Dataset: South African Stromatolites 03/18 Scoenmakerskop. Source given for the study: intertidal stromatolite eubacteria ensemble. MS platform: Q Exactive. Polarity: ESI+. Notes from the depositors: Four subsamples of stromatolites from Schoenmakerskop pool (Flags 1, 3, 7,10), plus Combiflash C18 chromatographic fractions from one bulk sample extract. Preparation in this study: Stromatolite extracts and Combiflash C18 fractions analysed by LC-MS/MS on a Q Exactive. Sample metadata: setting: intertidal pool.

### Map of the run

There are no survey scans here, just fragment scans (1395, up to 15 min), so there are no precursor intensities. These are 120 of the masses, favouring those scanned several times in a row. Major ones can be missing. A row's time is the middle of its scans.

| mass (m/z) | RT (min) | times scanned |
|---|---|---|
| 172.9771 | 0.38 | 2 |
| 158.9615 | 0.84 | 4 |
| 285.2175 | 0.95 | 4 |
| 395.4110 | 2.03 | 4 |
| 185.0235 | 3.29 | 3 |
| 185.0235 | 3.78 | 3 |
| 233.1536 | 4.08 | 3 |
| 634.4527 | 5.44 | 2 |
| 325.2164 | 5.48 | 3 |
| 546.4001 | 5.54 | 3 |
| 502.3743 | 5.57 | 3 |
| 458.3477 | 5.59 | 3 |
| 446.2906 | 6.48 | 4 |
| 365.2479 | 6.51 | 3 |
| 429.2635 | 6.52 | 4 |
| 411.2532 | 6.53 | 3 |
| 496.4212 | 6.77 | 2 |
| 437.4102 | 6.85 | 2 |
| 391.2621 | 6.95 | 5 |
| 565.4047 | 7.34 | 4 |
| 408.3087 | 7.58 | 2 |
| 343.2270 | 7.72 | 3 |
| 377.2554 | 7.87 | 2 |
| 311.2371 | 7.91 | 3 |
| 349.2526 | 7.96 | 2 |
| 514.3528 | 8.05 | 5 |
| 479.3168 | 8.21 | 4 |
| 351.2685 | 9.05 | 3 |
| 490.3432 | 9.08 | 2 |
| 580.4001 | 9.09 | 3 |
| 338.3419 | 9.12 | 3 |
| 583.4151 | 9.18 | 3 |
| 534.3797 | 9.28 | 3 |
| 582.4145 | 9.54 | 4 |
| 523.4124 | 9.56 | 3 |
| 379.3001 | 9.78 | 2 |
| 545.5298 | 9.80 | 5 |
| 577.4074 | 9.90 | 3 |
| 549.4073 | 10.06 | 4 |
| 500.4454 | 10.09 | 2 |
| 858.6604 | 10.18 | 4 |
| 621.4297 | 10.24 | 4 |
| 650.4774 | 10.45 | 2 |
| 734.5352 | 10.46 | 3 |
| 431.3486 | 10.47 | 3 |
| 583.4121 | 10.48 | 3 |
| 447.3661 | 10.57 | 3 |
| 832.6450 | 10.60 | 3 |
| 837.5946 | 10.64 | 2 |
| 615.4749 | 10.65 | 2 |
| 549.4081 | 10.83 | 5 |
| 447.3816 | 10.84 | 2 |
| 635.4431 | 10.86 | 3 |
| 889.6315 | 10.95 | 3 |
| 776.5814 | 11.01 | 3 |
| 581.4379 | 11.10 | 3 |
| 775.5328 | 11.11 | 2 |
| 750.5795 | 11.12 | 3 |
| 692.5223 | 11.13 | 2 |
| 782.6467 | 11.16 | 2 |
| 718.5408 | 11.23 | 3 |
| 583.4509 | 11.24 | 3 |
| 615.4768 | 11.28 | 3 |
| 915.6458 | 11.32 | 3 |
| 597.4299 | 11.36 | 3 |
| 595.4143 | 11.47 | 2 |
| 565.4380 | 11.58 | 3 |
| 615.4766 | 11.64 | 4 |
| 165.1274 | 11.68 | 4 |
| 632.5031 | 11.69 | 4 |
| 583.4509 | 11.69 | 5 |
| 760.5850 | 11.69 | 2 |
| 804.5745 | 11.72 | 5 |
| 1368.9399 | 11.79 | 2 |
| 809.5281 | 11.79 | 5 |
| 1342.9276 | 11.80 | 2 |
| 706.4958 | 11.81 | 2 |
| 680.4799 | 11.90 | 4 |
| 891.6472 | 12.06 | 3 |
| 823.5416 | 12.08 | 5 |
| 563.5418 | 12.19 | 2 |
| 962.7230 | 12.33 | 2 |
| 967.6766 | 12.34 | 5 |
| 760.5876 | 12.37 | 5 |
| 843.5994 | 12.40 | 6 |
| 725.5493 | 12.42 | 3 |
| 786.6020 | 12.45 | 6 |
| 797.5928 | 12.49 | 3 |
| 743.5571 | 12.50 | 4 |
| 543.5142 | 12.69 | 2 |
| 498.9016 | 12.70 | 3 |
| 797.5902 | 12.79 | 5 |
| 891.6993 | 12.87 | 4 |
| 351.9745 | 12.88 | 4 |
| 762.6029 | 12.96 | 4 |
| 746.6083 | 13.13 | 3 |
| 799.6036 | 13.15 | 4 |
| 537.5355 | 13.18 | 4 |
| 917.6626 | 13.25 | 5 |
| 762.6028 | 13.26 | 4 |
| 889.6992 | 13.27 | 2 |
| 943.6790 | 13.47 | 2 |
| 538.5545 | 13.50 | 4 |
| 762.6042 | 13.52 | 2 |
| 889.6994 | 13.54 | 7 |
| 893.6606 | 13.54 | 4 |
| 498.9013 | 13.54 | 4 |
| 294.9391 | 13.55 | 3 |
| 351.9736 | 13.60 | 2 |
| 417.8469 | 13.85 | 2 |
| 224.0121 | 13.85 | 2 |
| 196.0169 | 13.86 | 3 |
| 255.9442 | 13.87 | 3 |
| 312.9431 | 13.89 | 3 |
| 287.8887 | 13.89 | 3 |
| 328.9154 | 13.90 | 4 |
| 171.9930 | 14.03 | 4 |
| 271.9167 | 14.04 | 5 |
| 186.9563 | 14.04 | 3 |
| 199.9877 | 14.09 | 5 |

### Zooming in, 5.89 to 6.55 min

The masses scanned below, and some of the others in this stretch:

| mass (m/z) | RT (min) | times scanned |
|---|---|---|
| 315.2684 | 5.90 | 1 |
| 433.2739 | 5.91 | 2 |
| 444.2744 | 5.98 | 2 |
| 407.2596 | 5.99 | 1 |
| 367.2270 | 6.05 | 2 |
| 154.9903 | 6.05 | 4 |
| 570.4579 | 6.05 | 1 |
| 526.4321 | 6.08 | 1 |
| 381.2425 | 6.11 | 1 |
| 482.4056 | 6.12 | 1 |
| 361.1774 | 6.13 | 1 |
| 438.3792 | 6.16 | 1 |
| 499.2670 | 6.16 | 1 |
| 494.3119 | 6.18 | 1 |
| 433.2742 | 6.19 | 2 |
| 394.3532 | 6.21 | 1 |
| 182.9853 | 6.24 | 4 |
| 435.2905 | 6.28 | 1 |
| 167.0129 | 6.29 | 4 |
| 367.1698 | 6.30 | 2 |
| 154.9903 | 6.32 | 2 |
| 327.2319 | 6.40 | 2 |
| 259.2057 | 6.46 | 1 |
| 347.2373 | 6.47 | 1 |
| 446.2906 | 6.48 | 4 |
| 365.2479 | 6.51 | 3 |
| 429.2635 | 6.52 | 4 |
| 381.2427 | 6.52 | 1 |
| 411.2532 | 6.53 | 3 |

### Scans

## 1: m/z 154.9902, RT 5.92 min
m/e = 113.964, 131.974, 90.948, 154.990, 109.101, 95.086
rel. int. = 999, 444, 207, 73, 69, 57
Likely iron adduct ion: FeC4H7N2O+. (p = 0.92)

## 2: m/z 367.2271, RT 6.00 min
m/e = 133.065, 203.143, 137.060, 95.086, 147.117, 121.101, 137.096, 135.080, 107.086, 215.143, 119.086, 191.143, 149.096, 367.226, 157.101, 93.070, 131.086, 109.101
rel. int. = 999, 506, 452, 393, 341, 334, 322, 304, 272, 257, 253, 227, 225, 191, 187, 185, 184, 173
Ion formula C24H31O3+; adduct and structure open. (p = 0.98).
Peaks:
  93.070 C7H9+
  95.086 C7H11+
  107.086 C8H11+
  109.101 C8H13+
  119.086 C9H11+
  131.086 C10H11+
  133.065 C9H9O+
  135.080 C9H11O+
  137.060 C8H9O2+
  137.096 C9H13O+
  147.117 C11H15+
  149.096 C10H13O+
  157.101 C12H13+
  191.143 C13H19O+
  203.143 C14H19O+
  215.143 C15H19O+
  367.226 C24H31O3+ precursor

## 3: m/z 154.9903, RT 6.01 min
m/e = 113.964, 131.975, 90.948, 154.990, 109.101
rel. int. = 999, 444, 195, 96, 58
Reads as inorganic or metal-containing ion. (p = 0.80)

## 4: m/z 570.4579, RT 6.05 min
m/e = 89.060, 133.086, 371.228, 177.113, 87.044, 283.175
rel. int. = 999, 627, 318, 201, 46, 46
Likely formula C29H60O9 ([M+NH4]+, ion C29H64NO9+). (p = 0.96). Likely class: Organooxygen compounds.
Peaks:
  87.044 C4H7O2+
  89.060 C4H9O2+
  177.113 C8H17O4+
  283.175 C12H27O7+
  371.228 C16H35O9+
Candidates for C29H60O9 [M+NH4]+, with the chance of each:
  CCCCCCCCCCCC(C)OCCOCCOCCOCCOCCOCCOCCOCCO 0.26
  CCCCCCCCCCCCCOCCOCCOCCOCCOCCOCCOCCOCCO 0.14
  CCCCCCCCCCC(CC)OCCOCCOCCOCCOCCOCCOCCOCCO (in silico) 0.04
  CCCCCCC(CCCCCC)OCCOCCOCCOCCOCCOCCOCCOCCO (in silico) 0.03
  not listed 0.53

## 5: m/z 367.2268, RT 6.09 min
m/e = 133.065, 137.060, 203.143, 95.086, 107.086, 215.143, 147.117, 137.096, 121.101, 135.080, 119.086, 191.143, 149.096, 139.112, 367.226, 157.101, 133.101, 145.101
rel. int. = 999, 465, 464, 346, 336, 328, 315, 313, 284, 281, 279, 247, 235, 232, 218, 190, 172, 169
Ion formula C24H31O3+; adduct and structure open. (p = 0.98).
Peaks:
  95.086 C7H11+
  107.086 C8H11+
  119.086 C9H11+
  133.065 C9H9O+
  135.080 C9H11O+
  137.060 C8H9O2+
  137.096 C9H13O+
  139.112 C9H15O+
  145.101 C11H13+
  147.117 C11H15+
  149.096 C10H13O+
  157.101 C12H13+
  191.143 C13H19O+
  203.143 C14H19O+
  215.143 C15H19O+
  367.226 C24H31O3+ precursor

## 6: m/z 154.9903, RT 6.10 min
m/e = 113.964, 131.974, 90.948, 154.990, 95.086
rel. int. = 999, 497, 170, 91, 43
Likely iron adduct ion: FeC4H7N2O+. (p = 0.92)

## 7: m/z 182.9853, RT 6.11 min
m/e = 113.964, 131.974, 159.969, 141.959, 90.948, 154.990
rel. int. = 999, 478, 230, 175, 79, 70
Reads as inorganic or metal-containing ion. (p = 0.80)

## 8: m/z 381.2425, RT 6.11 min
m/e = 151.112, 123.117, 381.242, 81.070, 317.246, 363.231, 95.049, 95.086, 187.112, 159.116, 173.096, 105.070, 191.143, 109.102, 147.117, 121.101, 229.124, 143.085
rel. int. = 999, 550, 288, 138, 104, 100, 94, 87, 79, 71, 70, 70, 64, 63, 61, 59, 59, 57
Ion formula C25H33O3+; adduct and structure open. (p = 0.96).
Peaks:
  81.070 C6H9+
  95.049 C6H7O+
  95.086 C7H11+
  105.070 C8H9+
  109.102 C8H13+
  123.117 C9H15+
  143.085 C11H11+
  147.117 C11H15+
  151.112 C10H15O+
  159.116 C12H15+
  173.096 C12H13O+
  187.112 C13H15O+
  191.143 C13H19O+
  363.231 C25H31O2+ (H2O lost)
  381.242 C25H33O3+ precursor

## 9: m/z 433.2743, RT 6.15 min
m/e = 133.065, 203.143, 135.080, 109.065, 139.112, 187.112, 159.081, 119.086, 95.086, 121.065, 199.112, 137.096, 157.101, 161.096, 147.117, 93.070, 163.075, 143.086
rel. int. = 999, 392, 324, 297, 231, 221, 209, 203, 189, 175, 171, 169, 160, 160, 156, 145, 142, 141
Likely formula C29H36O3 ([M+H]+, ion C29H37O3+). (p = 0.78).
Peaks:
  93.070 C7H9+
  95.086 C7H11+
  109.065 C7H9O+
  119.086 C9H11+
  121.065 C8H9O+
  133.065 C9H9O+
  135.080 C9H11O+
  137.096 C9H13O+
  139.112 C9H15O+
  143.086 C11H11+
  147.117 C11H15+
  157.101 C12H13+
  159.081 C11H11O+
  161.096 C11H13O+
  163.075 C10H11O2+
  187.112 C13H15O+
  199.112 C14H15O+
  203.143 C14H19O+

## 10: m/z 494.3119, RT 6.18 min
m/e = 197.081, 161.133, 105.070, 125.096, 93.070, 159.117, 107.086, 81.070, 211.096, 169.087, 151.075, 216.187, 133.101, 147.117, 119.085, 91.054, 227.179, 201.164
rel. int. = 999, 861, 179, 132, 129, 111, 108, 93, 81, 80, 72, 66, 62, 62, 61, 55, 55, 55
Ion formula probably C27H44NO7+. (p = 0.61).
Peaks:
  81.070 C6H9+
  91.054 C7H7+
  93.070 C7H9+
  105.070 C8H9+
  107.086 C8H11+
  119.085 C9H11+
  125.096 C8H13O+
  147.117 C11H15+
  151.075 C9H11O2+
  159.117 C12H15+
  161.133 C12H17+
  169.087 C9H13O3+
  197.081 C10H13O4+
  201.164 C15H21+
  211.096 C11H15O4+
  227.179 C17H23+

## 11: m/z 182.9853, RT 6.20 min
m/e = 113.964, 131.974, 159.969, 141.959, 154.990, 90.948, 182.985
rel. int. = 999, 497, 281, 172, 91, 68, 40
Reads as inorganic or metal-containing ion. (p = 0.80)

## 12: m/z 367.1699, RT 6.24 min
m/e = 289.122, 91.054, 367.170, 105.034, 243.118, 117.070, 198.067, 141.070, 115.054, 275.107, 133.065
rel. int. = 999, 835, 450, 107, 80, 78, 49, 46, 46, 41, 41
Ion formula C26H23O2+; adduct and structure open. (p = 0.93).
Peaks:
  91.054 C7H7+
  105.034 C7H5O+
  115.054 C9H7+
  117.070 C9H9+
  133.065 C9H9O+
  141.070 C11H9+
  275.107 C19H15O2+ (C7H8 lost)
  289.122 C20H17O2+ (C6H6 lost)
  367.170 C26H23O2+ precursor

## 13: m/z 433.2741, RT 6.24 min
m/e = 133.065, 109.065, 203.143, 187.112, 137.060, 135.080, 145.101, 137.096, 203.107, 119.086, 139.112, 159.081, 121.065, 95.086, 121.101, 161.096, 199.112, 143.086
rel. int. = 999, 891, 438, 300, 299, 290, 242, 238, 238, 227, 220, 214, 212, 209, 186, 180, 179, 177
Likely formula C29H36O3 ([M+H]+, ion C29H37O3+). (p = 0.77).
Peaks:
  95.086 C7H11+
  109.065 C7H9O+
  119.086 C9H11+
  121.065 C8H9O+
  133.065 C9H9O+
  135.080 C9H11O+
  137.060 C8H9O2+
  137.096 C9H13O+
  139.112 C9H15O+
  143.086 C11H11+
  145.101 C11H13+
  159.081 C11H11O+
  161.096 C11H13O+
  187.112 C13H15O+
  199.112 C14H15O+
  203.107 C13H15O2+
  203.143 C14H19O+

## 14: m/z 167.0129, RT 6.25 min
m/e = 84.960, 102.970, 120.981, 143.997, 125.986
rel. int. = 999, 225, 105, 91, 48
Reads as inorganic or metal-containing ion. (p = 0.80)

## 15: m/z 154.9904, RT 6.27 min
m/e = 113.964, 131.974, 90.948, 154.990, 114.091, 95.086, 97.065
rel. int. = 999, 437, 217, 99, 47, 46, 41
Likely iron adduct ion: FeC4H7N2O+. (p = 0.92)

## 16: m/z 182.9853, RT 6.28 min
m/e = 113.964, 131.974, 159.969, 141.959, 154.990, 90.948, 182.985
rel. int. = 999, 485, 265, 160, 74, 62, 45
Reads as inorganic or metal-containing ion. (p = 0.80)

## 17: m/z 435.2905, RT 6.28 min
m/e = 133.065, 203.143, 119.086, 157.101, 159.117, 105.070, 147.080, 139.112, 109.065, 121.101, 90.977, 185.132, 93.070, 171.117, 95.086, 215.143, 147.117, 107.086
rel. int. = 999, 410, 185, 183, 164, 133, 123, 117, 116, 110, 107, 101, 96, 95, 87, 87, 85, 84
Ion formula probably C29H39O3+. (p = 0.53).
Peaks:
  93.070 C7H9+
  95.086 C7H11+
  105.070 C8H9+
  107.086 C8H11+
  109.065 C7H9O+
  119.086 C9H11+
  133.065 C9H9O+
  139.112 C9H15O+
  147.080 C10H11O+
  147.117 C11H15+
  157.101 C12H13+
  159.117 C12H15+
  171.117 C13H15+
  185.132 C14H17+
  203.143 C14H19O+
  215.143 C15H19O+

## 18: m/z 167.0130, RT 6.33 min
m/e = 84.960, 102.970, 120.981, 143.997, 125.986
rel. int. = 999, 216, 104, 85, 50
Reads as inorganic or metal-containing ion. (p = 0.80)

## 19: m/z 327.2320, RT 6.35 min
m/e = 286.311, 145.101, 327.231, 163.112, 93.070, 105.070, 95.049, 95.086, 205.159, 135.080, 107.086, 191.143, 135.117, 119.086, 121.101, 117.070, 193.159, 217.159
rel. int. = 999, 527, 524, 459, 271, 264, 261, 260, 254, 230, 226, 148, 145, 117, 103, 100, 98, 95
Likely formula C22H30O2 ([M+H]+, ion C22H31O2+). (p = 0.73).
Peaks:
  93.070 C7H9+
  95.049 C6H7O+
  95.086 C7H11+
  105.070 C8H9+
  107.086 C8H11+
  117.070 C9H9+
  119.086 C9H11+
  135.080 C9H11O+
  135.117 C10H15+
  145.101 C11H13+
  163.112 C11H15O+
  191.143 C13H19O+
  193.159 C13H21O+
  205.159 C14H21O+
  217.159 C15H21O+
  327.231 C22H31O2+ precursor

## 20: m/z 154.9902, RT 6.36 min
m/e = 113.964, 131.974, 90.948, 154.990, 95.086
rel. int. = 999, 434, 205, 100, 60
Likely iron adduct ion: FeC4H7N2O+. (p = 0.92)

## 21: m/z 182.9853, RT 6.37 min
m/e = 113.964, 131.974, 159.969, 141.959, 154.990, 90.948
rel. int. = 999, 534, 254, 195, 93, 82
Reads as inorganic or metal-containing ion. (p = 0.80)

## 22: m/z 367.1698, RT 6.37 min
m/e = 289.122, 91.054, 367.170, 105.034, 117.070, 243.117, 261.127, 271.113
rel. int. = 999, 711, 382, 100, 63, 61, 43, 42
Likely formula C26H22O2 ([M+H]+, ion C26H23O2+). (p = 0.93).
Peaks:
  91.054 C7H7+
  105.034 C7H5O+
  117.070 C9H9+
  243.117 C19H15+
  261.127 C19H17O+
  289.122 C20H17O2+ (C6H6 lost)
  367.170 C26H23O2+ precursor

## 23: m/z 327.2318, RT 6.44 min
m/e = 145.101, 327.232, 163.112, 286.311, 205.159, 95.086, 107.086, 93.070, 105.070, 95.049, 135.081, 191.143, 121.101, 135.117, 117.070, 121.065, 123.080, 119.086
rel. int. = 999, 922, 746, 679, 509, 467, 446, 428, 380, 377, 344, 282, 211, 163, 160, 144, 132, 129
Likely formula C22H30O2 ([M+H]+, ion C22H31O2+). (p = 0.75).
Peaks:
  93.070 C7H9+
  95.049 C6H7O+
  95.086 C7H11+
  105.070 C8H9+
  107.086 C8H11+
  117.070 C9H9+
  119.086 C9H11+
  121.065 C8H9O+
  123.080 C8H11O+
  135.081 C9H11O+
  135.117 C10H15+
  145.101 C11H13+
  163.112 C11H15O+
  191.143 C13H19O+
  205.159 C14H21O+
  327.232 C22H31O2+ precursor

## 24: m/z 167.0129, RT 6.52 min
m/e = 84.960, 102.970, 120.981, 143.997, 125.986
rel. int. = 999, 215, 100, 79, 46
Reads as inorganic or metal-containing ion. (p = 0.80)

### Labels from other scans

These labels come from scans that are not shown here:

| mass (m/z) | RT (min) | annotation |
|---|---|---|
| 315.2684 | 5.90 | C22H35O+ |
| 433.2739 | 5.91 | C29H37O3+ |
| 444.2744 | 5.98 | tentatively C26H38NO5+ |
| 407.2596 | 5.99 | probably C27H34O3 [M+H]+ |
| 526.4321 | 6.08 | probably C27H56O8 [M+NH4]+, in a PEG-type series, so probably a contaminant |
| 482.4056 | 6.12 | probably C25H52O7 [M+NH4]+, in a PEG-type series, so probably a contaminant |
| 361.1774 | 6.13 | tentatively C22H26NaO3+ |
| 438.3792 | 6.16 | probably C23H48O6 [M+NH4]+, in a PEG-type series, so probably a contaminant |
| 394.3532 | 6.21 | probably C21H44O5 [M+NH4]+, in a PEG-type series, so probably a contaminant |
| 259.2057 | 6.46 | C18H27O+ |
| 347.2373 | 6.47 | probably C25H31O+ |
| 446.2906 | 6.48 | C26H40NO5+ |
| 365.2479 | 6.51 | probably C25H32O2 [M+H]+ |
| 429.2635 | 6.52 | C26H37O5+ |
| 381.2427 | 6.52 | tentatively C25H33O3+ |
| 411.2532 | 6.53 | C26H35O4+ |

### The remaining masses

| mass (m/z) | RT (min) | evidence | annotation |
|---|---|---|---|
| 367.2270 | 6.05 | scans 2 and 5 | C24H31O3+ |
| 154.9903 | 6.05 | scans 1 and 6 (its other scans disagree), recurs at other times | probably an iron adduct ion (perhaps background, or a peak's tail) |
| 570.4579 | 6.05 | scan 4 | probably C29H60O9 [M+NH4]+, in a PEG-type series, so probably a contaminant |
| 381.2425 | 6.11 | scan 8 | C25H33O3+ |
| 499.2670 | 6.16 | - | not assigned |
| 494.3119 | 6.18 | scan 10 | tentatively C27H44NO7+ |
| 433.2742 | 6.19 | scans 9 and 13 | probably C29H36O3 [M+H]+ |
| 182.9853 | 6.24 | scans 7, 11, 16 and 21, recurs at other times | probably an inorganic or metal-containing ion (perhaps background, or a peak's tail) |
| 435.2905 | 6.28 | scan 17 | tentatively C29H39O3+ |
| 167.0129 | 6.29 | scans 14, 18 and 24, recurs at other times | probably an inorganic or metal-containing ion (perhaps background, or a peak's tail) |
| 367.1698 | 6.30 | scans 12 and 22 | probably C26H22O2 [M+H]+ |
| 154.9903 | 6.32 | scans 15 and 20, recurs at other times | probably an iron adduct ion (perhaps background, or a peak's tail) |
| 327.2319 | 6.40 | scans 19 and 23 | probably C22H30O2 [M+H]+ |